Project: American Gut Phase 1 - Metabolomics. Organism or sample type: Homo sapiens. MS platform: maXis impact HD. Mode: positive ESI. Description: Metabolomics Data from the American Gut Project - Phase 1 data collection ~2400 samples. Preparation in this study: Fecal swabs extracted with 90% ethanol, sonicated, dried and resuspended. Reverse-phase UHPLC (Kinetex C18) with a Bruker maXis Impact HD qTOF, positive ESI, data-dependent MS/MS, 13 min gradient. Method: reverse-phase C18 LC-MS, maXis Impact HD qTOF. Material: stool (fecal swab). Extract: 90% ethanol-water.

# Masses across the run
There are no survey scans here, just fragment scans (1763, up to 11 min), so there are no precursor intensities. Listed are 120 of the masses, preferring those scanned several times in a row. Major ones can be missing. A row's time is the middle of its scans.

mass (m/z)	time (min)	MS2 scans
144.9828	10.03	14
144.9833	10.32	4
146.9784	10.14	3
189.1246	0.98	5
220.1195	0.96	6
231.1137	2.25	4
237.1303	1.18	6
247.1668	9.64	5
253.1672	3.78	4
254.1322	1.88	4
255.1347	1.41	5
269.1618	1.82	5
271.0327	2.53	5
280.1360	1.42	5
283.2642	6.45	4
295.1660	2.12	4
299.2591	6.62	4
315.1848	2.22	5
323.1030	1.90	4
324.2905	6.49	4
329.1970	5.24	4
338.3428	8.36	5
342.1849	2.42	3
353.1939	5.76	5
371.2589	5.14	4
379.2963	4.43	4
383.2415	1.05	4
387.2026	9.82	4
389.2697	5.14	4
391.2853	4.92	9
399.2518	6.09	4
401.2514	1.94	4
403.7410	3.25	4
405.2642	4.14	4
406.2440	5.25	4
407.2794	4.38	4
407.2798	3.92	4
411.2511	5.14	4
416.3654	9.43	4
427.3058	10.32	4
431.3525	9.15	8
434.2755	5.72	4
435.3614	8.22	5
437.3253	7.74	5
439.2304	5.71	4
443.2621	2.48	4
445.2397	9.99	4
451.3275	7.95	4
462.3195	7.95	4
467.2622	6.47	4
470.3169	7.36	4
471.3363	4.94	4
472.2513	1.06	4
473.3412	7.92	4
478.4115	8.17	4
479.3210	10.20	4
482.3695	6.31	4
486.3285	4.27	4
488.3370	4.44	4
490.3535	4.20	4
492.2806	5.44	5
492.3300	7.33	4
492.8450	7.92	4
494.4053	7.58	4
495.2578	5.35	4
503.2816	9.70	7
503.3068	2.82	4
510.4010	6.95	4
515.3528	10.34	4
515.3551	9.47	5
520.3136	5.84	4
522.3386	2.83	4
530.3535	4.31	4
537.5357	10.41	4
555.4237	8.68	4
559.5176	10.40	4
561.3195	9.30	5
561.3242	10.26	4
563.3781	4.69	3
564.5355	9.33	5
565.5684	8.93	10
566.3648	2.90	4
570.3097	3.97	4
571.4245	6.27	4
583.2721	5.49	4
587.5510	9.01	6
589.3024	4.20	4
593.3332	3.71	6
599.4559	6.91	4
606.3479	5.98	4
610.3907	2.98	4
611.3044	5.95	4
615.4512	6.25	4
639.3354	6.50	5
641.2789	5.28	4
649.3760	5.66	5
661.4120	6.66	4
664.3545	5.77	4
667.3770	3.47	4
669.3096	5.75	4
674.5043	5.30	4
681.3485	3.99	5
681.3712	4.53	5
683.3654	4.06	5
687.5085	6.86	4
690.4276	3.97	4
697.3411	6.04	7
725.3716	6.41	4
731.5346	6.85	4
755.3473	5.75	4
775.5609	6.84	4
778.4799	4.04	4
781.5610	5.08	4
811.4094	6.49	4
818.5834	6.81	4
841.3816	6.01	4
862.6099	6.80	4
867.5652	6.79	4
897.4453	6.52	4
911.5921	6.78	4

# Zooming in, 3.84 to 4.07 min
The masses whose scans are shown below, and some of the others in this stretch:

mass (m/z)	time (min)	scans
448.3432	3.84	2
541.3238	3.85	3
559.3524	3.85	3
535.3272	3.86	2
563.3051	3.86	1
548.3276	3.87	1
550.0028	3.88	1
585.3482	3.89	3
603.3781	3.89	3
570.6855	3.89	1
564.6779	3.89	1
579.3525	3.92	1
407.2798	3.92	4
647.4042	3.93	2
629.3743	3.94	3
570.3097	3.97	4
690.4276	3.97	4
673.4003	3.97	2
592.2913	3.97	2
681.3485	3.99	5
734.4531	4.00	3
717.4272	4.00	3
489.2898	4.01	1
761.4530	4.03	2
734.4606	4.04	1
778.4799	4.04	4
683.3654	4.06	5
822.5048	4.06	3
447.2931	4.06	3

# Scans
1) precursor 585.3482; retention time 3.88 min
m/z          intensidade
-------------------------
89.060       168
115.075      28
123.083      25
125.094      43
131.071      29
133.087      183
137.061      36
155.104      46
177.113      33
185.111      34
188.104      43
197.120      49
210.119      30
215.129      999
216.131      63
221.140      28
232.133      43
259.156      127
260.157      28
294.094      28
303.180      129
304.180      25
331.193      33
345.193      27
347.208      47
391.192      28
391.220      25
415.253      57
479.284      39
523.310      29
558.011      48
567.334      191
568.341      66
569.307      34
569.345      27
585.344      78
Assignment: Best ion formula, uncertain: C27H53O13+. A better scan would help confirm this.

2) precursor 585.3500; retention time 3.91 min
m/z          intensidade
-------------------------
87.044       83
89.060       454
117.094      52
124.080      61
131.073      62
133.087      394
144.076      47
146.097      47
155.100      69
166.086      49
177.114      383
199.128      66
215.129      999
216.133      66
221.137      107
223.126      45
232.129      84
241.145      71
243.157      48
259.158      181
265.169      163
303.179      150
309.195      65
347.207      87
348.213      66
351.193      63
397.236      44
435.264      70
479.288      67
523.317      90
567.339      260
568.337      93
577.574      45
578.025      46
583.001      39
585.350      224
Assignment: Best ion formula, uncertain: C27H53O13+. A better scan would help confirm this.

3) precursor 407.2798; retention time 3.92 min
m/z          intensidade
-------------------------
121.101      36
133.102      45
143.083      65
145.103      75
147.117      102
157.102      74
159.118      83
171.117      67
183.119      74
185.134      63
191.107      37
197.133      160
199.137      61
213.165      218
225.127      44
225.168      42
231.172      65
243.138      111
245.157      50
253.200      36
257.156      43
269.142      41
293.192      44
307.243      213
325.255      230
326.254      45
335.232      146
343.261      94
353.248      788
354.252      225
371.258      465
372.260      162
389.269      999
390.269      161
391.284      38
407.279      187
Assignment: [M+H]+ of C24H38O5; probably 3-alpha-7-beta-12-keto, CC(CCC(=O)O)C1CCC2C3C(O)CC4CC(O)CCC4(C)C3CC(=O)C12C or a near isomer. Class: Steroids and steroid derivatives.
Ranked candidates for C24H38O5 [M+H]+:
- 3-alpha-7-beta-12-keto, CC(CCC(=O)O)C1CCC2C3C(O)CC4CC(O)CCC4(C)C3CC(=O)C12C 0.25
- CC(CCC(=O)O)C1CCC2C3C(=O)CC4CC(O)CCC4(C)C3C(O)CC12C 0.09
- 3alpha,12beta-Dihydroxy-11-oxo-5beta-cholan-24-oic Acid, CC(CCC(=O)O)C1CCC2C3CCC4CC(O)CCC4(C)C3C(=O)C(O)C12C 0.08
- CC(CCC(=O)O)C1CC(=O)C2C3CCC4CC(O)CCC4(C)C3CC(O)C12C 0.03
- other 0.55
Fragment ions:
- 407.279 C24H39O5+ (precursor)
- 389.269 C24H37O4+
- 371.258 C24H35O3+
- 353.248 C24H33O2+
- 343.261 C23H35O2+
- 307.243 C23H31+
- 231.172 C16H23O+
- 197.133 C15H17+
- 171.117 C13H15+
- 147.117 C11H15+

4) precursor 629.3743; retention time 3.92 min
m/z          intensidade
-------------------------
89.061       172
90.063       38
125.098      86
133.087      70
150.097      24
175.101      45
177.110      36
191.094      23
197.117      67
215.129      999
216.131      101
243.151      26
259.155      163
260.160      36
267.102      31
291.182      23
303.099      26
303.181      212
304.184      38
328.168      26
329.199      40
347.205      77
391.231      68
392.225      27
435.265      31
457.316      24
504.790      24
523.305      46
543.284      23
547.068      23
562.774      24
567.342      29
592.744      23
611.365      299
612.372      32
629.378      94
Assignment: C29H57O14+; most likely C29H56O14 as [M+H]+. No structure assigned.
Ranked candidates for C29H56O14 [M+H]+:
- O=C(O)CCCCCCCC(=O)OCCOCCOCCOCCOCCOCCOCCOCCOCCOCCO (in silico) 0.20
- other 0.80
Fragment ions:
- 629.378 C29H57O14+ (precursor)
- 611.365 C29H55O13+
- 391.231 C19H35O8+
- 347.205 C17H31O7+
- 303.181 C15H27O6+
- 259.155 C13H23O5+
- 215.129 C11H19O4+
- 197.117 C11H17O3+

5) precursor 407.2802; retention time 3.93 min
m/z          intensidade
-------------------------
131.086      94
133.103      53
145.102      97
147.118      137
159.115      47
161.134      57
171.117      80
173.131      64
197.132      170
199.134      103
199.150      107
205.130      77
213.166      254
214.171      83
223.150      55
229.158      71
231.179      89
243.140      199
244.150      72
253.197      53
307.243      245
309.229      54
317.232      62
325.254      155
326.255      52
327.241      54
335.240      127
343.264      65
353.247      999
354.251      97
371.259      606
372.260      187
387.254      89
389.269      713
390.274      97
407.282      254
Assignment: [M+H]+ of C24H38O5; best candidate, uncertain: 3-alpha-7-beta-12-keto, CC(CCC(=O)O)C1CCC2C3C(O)CC4CC(O)CCC4(C)C3CC(=O)C12C. Class: Steroids and steroid derivatives.
Ranked candidates for C24H38O5 [M+H]+:
- 3-alpha-7-beta-12-keto, CC(CCC(=O)O)C1CCC2C3C(O)CC4CC(O)CCC4(C)C3CC(=O)C12C 0.55
- 3alpha,12beta-Dihydroxy-11-oxo-5beta-cholan-24-oic Acid, CC(CCC(=O)O)C1CCC2C3CCC4CC(O)CCC4(C)C3C(=O)C(O)C12C 0.05
- CC(CCC(=O)O)C1CC(=O)C2C3CCC4CC(O)CCC4(C)C3CC(O)C12C 0.04
- other 0.36
Fragment ions:
- 407.282 C24H39O5+ (precursor)
- 389.269 C24H37O4+
- 371.259 C24H35O3+
- 353.247 C24H33O2+
- 343.264 C23H35O2+
- 325.254 C23H33O+
- 317.232 C17H33O5+
- 229.158 C16H21O+
- 197.132 C15H17+
- 173.131 C13H17+
- 171.117 C13H15+
- 131.086 C10H11+

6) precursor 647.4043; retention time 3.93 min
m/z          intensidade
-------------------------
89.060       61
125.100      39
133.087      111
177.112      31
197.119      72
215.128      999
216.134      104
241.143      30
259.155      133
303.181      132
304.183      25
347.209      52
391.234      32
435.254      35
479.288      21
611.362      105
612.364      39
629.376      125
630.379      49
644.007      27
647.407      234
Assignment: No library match. Formula candidates: C39H55N2O6+, score 0.08. By mass alone: 89.060 C4H9O2+.

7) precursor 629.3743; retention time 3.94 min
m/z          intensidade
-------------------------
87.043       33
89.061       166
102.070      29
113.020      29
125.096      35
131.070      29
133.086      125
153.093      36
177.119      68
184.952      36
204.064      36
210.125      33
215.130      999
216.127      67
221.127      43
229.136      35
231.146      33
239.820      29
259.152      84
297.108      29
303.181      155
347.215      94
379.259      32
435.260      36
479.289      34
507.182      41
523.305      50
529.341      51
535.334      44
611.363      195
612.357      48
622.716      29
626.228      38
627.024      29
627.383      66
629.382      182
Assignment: Best ion formula, uncertain: C29H57O14+. A better scan would help confirm this.

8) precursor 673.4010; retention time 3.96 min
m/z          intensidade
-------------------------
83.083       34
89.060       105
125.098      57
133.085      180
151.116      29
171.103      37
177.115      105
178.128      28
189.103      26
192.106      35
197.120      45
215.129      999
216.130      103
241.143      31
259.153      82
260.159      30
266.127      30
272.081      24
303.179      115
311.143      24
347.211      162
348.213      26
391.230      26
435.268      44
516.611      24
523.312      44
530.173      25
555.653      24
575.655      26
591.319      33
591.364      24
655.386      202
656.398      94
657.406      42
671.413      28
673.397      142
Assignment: Best ion formula, uncertain: C31H61O15+. A better scan would help confirm this.

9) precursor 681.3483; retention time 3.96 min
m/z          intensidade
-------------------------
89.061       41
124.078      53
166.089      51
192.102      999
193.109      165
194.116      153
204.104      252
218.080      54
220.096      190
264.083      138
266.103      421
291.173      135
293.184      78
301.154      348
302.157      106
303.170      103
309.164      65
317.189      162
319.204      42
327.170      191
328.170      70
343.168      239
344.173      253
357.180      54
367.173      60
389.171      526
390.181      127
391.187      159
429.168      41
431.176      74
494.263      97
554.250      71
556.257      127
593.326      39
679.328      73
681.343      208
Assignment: Best ion formula, uncertain: C36H49N4O9+.
Fragment ions:
- 681.343 C36H49N4O9+ (precursor)
- 556.257 C33H36N2O6+•
- 494.263 C28H36N3O5+
- 431.176 C17H27N4O9+
- 429.168 C27H25O5+
- 390.181 C23H24N3O3+
- 389.171 C20H25N2O6+
- 357.180 C20H25N2O4+
- 344.173 C22H22N3O+
- 327.170 C19H23N2O3+
- 317.189 C23H25O+
- 303.170 C17H23N2O3+
- 301.154 C17H21N2O3+
- 293.184 C16H25N2O3+
- 291.173 C21H23O+
- 266.103 C13H16NO5+
- 264.083 C8H14N3O7+
- 220.096 C12H14NO3+
- 194.116 C9H14N4O+•
- 193.109 C9H13N4O+
- 192.102 C11H14NO2+

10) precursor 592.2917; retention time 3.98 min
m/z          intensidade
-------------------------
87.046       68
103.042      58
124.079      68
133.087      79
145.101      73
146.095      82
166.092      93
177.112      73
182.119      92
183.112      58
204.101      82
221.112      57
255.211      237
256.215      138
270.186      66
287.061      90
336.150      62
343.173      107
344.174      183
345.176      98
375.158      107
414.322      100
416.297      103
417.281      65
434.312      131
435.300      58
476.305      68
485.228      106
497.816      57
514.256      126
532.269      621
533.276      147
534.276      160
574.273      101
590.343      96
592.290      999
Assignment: C29H47NNaO8S+; most likely C29H47NO8S as [M+Na]+. No structure assigned. A better scan would help confirm this.
Fragment ions:
- 592.290 C29H47NNaO8S+ (precursor)
- 532.269 C27H43NNaO6S+
- 434.312 C22H44NO7+
- 414.322 C23H44NO5+
- 375.158 C19H28NaO4S+
- 344.174 C13H30NO7S+
- 255.211 C19H27+
- 204.101 C12H14NO2+
- 145.101 C11H13+

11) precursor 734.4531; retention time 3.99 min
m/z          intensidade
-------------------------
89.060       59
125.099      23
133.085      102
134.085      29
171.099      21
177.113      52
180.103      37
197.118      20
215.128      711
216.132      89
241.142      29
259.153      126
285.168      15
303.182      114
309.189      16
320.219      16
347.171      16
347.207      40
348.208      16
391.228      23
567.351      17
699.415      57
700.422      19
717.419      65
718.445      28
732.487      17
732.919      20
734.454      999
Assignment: C33H68NO16+; most likely C33H64O16 as [M+NH4]+. No structure assigned.
Fragment ions:
- 734.454 C33H68NO16+ (precursor)
- 699.415 C33H63O15+
- 347.207 C17H31O7+
- 259.153 C13H23O5+
- 241.142 C13H21O4+
- 215.128 C11H19O4+
- 177.113 C8H17O4+
- 89.060 C4H9O2+

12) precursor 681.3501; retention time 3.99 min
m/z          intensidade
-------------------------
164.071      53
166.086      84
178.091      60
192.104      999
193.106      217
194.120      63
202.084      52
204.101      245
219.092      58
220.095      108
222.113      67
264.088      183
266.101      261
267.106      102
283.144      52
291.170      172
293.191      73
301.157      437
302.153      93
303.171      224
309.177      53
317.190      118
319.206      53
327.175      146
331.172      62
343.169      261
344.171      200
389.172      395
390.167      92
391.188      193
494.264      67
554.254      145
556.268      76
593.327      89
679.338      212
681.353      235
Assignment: Best ion formula, uncertain: C36H49N4O9+.
Fragment ions:
- 681.353 C36H49N4O9+ (precursor)
- 556.268 C34H38NO6+
- 554.254 C34H36NO6+
- 494.264 C28H36N3O5+
- 344.171 C16H26NO7+
- 331.172 C11H27N2O9+
- 319.206 C23H27O+
- 317.190 C23H25O+
- 309.177 C11H25N4O6+
- 303.171 C17H23N2O3+
- 302.153 C21H20NO+
- 301.157 C22H21O+
- 291.170 C16H23N2O3+
- 283.144 C17H19N2O2+
- 266.101 C13H16NO5+
- 264.088 C16H12N2O2+•
- 222.113 C12H16NO3+
- 219.092 C15H11N2+
- 204.101 C12H14NO2+
- 166.086 C9H12NO2+
- 164.071 C9H10NO2+

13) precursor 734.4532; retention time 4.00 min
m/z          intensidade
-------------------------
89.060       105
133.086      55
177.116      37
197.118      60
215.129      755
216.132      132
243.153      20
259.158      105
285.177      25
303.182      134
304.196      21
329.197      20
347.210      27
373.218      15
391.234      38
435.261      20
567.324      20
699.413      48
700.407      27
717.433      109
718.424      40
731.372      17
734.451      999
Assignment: Best ion formula, uncertain: C33H68NO16+.
Fragment ions:
- 734.451 C33H68NO16+ (precursor)
- 718.424 C32H64NO16+
- 699.413 C33H63O15+
- 303.182 C18H25NO3+•
- 215.129 C14H17NO+•
- 197.118 C11H17O3+
- 89.060 C4H9O2+

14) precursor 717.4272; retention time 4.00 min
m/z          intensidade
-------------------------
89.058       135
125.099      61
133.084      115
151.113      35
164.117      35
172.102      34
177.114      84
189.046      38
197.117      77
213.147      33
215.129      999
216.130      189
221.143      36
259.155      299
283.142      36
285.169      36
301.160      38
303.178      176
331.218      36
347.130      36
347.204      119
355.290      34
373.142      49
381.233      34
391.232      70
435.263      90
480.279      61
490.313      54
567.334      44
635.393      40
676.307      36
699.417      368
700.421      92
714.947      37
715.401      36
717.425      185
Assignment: Elutes with scan 11, and together they fit one molecule, C33H64O16, as [M+NH4]+ there and [M+H]+ here. The ion is then C33H65O16+.

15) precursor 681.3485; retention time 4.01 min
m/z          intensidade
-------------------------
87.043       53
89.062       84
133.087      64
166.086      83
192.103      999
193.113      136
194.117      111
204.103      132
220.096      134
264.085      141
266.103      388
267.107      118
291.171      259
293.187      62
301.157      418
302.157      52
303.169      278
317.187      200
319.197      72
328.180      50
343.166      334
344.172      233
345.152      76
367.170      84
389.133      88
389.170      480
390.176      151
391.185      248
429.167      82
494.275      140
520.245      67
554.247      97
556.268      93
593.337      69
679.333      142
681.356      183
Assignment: Best ion formula, uncertain: C36H49N4O9+.
Fragment ions:
- 681.356 C36H49N4O9+ (precursor)
- 556.268 C34H38NO6+
- 554.247 C29H36N3O8+
- 494.275 C26H40NO8+
- 391.185 C20H27N2O6+
- 389.170 C20H25N2O6+
- 389.133 C19H21N2O7+
- 344.172 C19H24N2O4+•
- 343.166 C19H23N2O4+
- 328.180 C22H22N3+
- 319.197 C13H27N4O5+
- 317.187 C18H25N2O3+
- 303.169 C17H23N2O3+
- 293.187 C16H25N2O3+
- 291.171 C16H23N2O3+
- 266.103 C13H16NO5+
- 220.096 C12H14NO3+
- 194.117 C11H16NO2+
- 166.086 C9H12NO2+
- 87.043 C4H7O2+

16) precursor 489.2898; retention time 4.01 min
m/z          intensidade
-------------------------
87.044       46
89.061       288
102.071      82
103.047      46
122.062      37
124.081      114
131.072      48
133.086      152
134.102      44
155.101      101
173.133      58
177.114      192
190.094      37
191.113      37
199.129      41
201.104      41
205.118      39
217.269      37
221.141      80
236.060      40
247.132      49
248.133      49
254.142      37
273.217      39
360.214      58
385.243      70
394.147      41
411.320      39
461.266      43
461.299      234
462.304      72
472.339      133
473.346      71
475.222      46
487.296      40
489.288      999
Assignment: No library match. No formula scored well. By mass alone: 87.044 C4H7O2+.

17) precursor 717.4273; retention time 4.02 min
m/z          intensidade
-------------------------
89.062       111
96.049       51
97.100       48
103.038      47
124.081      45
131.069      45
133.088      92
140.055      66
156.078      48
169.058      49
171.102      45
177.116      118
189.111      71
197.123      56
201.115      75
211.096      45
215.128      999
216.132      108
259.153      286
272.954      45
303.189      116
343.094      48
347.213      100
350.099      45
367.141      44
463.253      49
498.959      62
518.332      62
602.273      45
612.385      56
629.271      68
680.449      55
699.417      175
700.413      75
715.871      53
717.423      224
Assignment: Appears at about the same time as scan 11, and together they fit one molecule, C33H64O16, as [M+NH4]+ there and [M+H]+ here. That would make the ion C33H65O16+.
Fragment ions:
- 717.423 C33H65O16+ (precursor)
- 699.417 C33H63O15+
- 259.153 C13H23O5+
- 215.128 C11H19O4+
- 211.096 C11H15O4+
- 189.111 C9H17O4+
- 171.102 C9H15O3+
- 131.069 C6H11O3+
- 103.038 C4H7O3+
- 97.100 C7H13+

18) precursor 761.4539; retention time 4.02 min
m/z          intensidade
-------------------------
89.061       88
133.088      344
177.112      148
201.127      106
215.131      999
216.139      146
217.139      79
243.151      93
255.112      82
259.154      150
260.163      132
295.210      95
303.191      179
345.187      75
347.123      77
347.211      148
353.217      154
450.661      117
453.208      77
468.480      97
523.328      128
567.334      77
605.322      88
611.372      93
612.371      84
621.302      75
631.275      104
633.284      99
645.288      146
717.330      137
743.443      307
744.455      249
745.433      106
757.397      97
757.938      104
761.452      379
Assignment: Ion formula C35H69O17+; adduct and structure open. A better scan would help confirm this. Some main peaks are unassigned, so the spectrum may be mixed.

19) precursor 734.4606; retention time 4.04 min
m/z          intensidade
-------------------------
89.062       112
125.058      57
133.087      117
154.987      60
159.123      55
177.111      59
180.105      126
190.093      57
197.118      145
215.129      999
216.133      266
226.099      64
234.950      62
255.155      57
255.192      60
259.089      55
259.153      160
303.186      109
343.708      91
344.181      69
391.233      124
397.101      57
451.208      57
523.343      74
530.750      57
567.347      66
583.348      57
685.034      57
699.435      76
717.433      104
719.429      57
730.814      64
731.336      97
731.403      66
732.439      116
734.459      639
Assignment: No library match. No formula scored well. Mass differences fit NH3 to 717.433. By mass alone: 159.123 C6H15N4O+.

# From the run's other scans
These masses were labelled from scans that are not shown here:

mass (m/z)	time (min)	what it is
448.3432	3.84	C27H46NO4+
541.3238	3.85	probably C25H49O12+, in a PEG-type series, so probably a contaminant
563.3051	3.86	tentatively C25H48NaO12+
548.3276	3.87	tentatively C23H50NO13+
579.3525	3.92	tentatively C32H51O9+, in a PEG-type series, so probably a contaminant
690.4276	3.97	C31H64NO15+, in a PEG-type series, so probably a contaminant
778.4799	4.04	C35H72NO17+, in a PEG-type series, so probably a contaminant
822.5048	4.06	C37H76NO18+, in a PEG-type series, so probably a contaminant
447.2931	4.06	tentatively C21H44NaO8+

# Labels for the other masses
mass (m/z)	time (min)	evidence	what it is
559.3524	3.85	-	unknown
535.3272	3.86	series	probably a PEG-type polymer or detergent, one of a series 44.026 Da apart in neutral mass
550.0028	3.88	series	probably a PEG-type polymer or detergent, one of a series 44.026 Da apart in neutral mass
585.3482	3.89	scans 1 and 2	tentatively C27H53O13+, in a PEG-type series, so probably a contaminant
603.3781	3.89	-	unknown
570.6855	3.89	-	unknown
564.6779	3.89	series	probably a PEG-type polymer or detergent, one of a series 44.026 Da apart in neutral mass
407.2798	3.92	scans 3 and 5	likely 3-alpha-7-beta-12-keto or an isomer, C24H38O5 [M+H]+
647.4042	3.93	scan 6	unknown
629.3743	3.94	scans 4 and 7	probably C29H56O14 [M+H]+, in a PEG-type series, so probably a contaminant
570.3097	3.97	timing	probably [M+H]+ of the molecule that gives 592.2913 (C29H47NO8S)
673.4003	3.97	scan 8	tentatively C31H61O15+, in a PEG-type series, so probably a contaminant
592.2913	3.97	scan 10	probably C29H47NO8S [M+Na]+
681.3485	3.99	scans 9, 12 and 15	tentatively C36H49N4O9+
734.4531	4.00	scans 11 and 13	probably C33H64O16 [M+NH4]+, in a PEG-type series, so probably a contaminant
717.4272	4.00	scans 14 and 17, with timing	probably [M+H]+ of the molecule that gives 734.4531 (C33H64O16), in a PEG-type series, so probably a contaminant
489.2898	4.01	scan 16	unknown
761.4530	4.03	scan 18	probably C35H69O17+ (the spectrum may be mixed), in a PEG-type series, so probably a contaminant
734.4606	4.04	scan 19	unknown
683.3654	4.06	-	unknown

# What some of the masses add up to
- At 3.97 min, 2 masses probably come from one molecule, C29H47NO8S: 592.2913 [M+Na]+ and 570.3097 [M+H]+.
- At 4.00 min, 2 masses probably come from one molecule, C33H64O16, in a PEG-type series, so probably a contaminant: 734.4531 [M+NH4]+ and 717.4272 [M+H]+.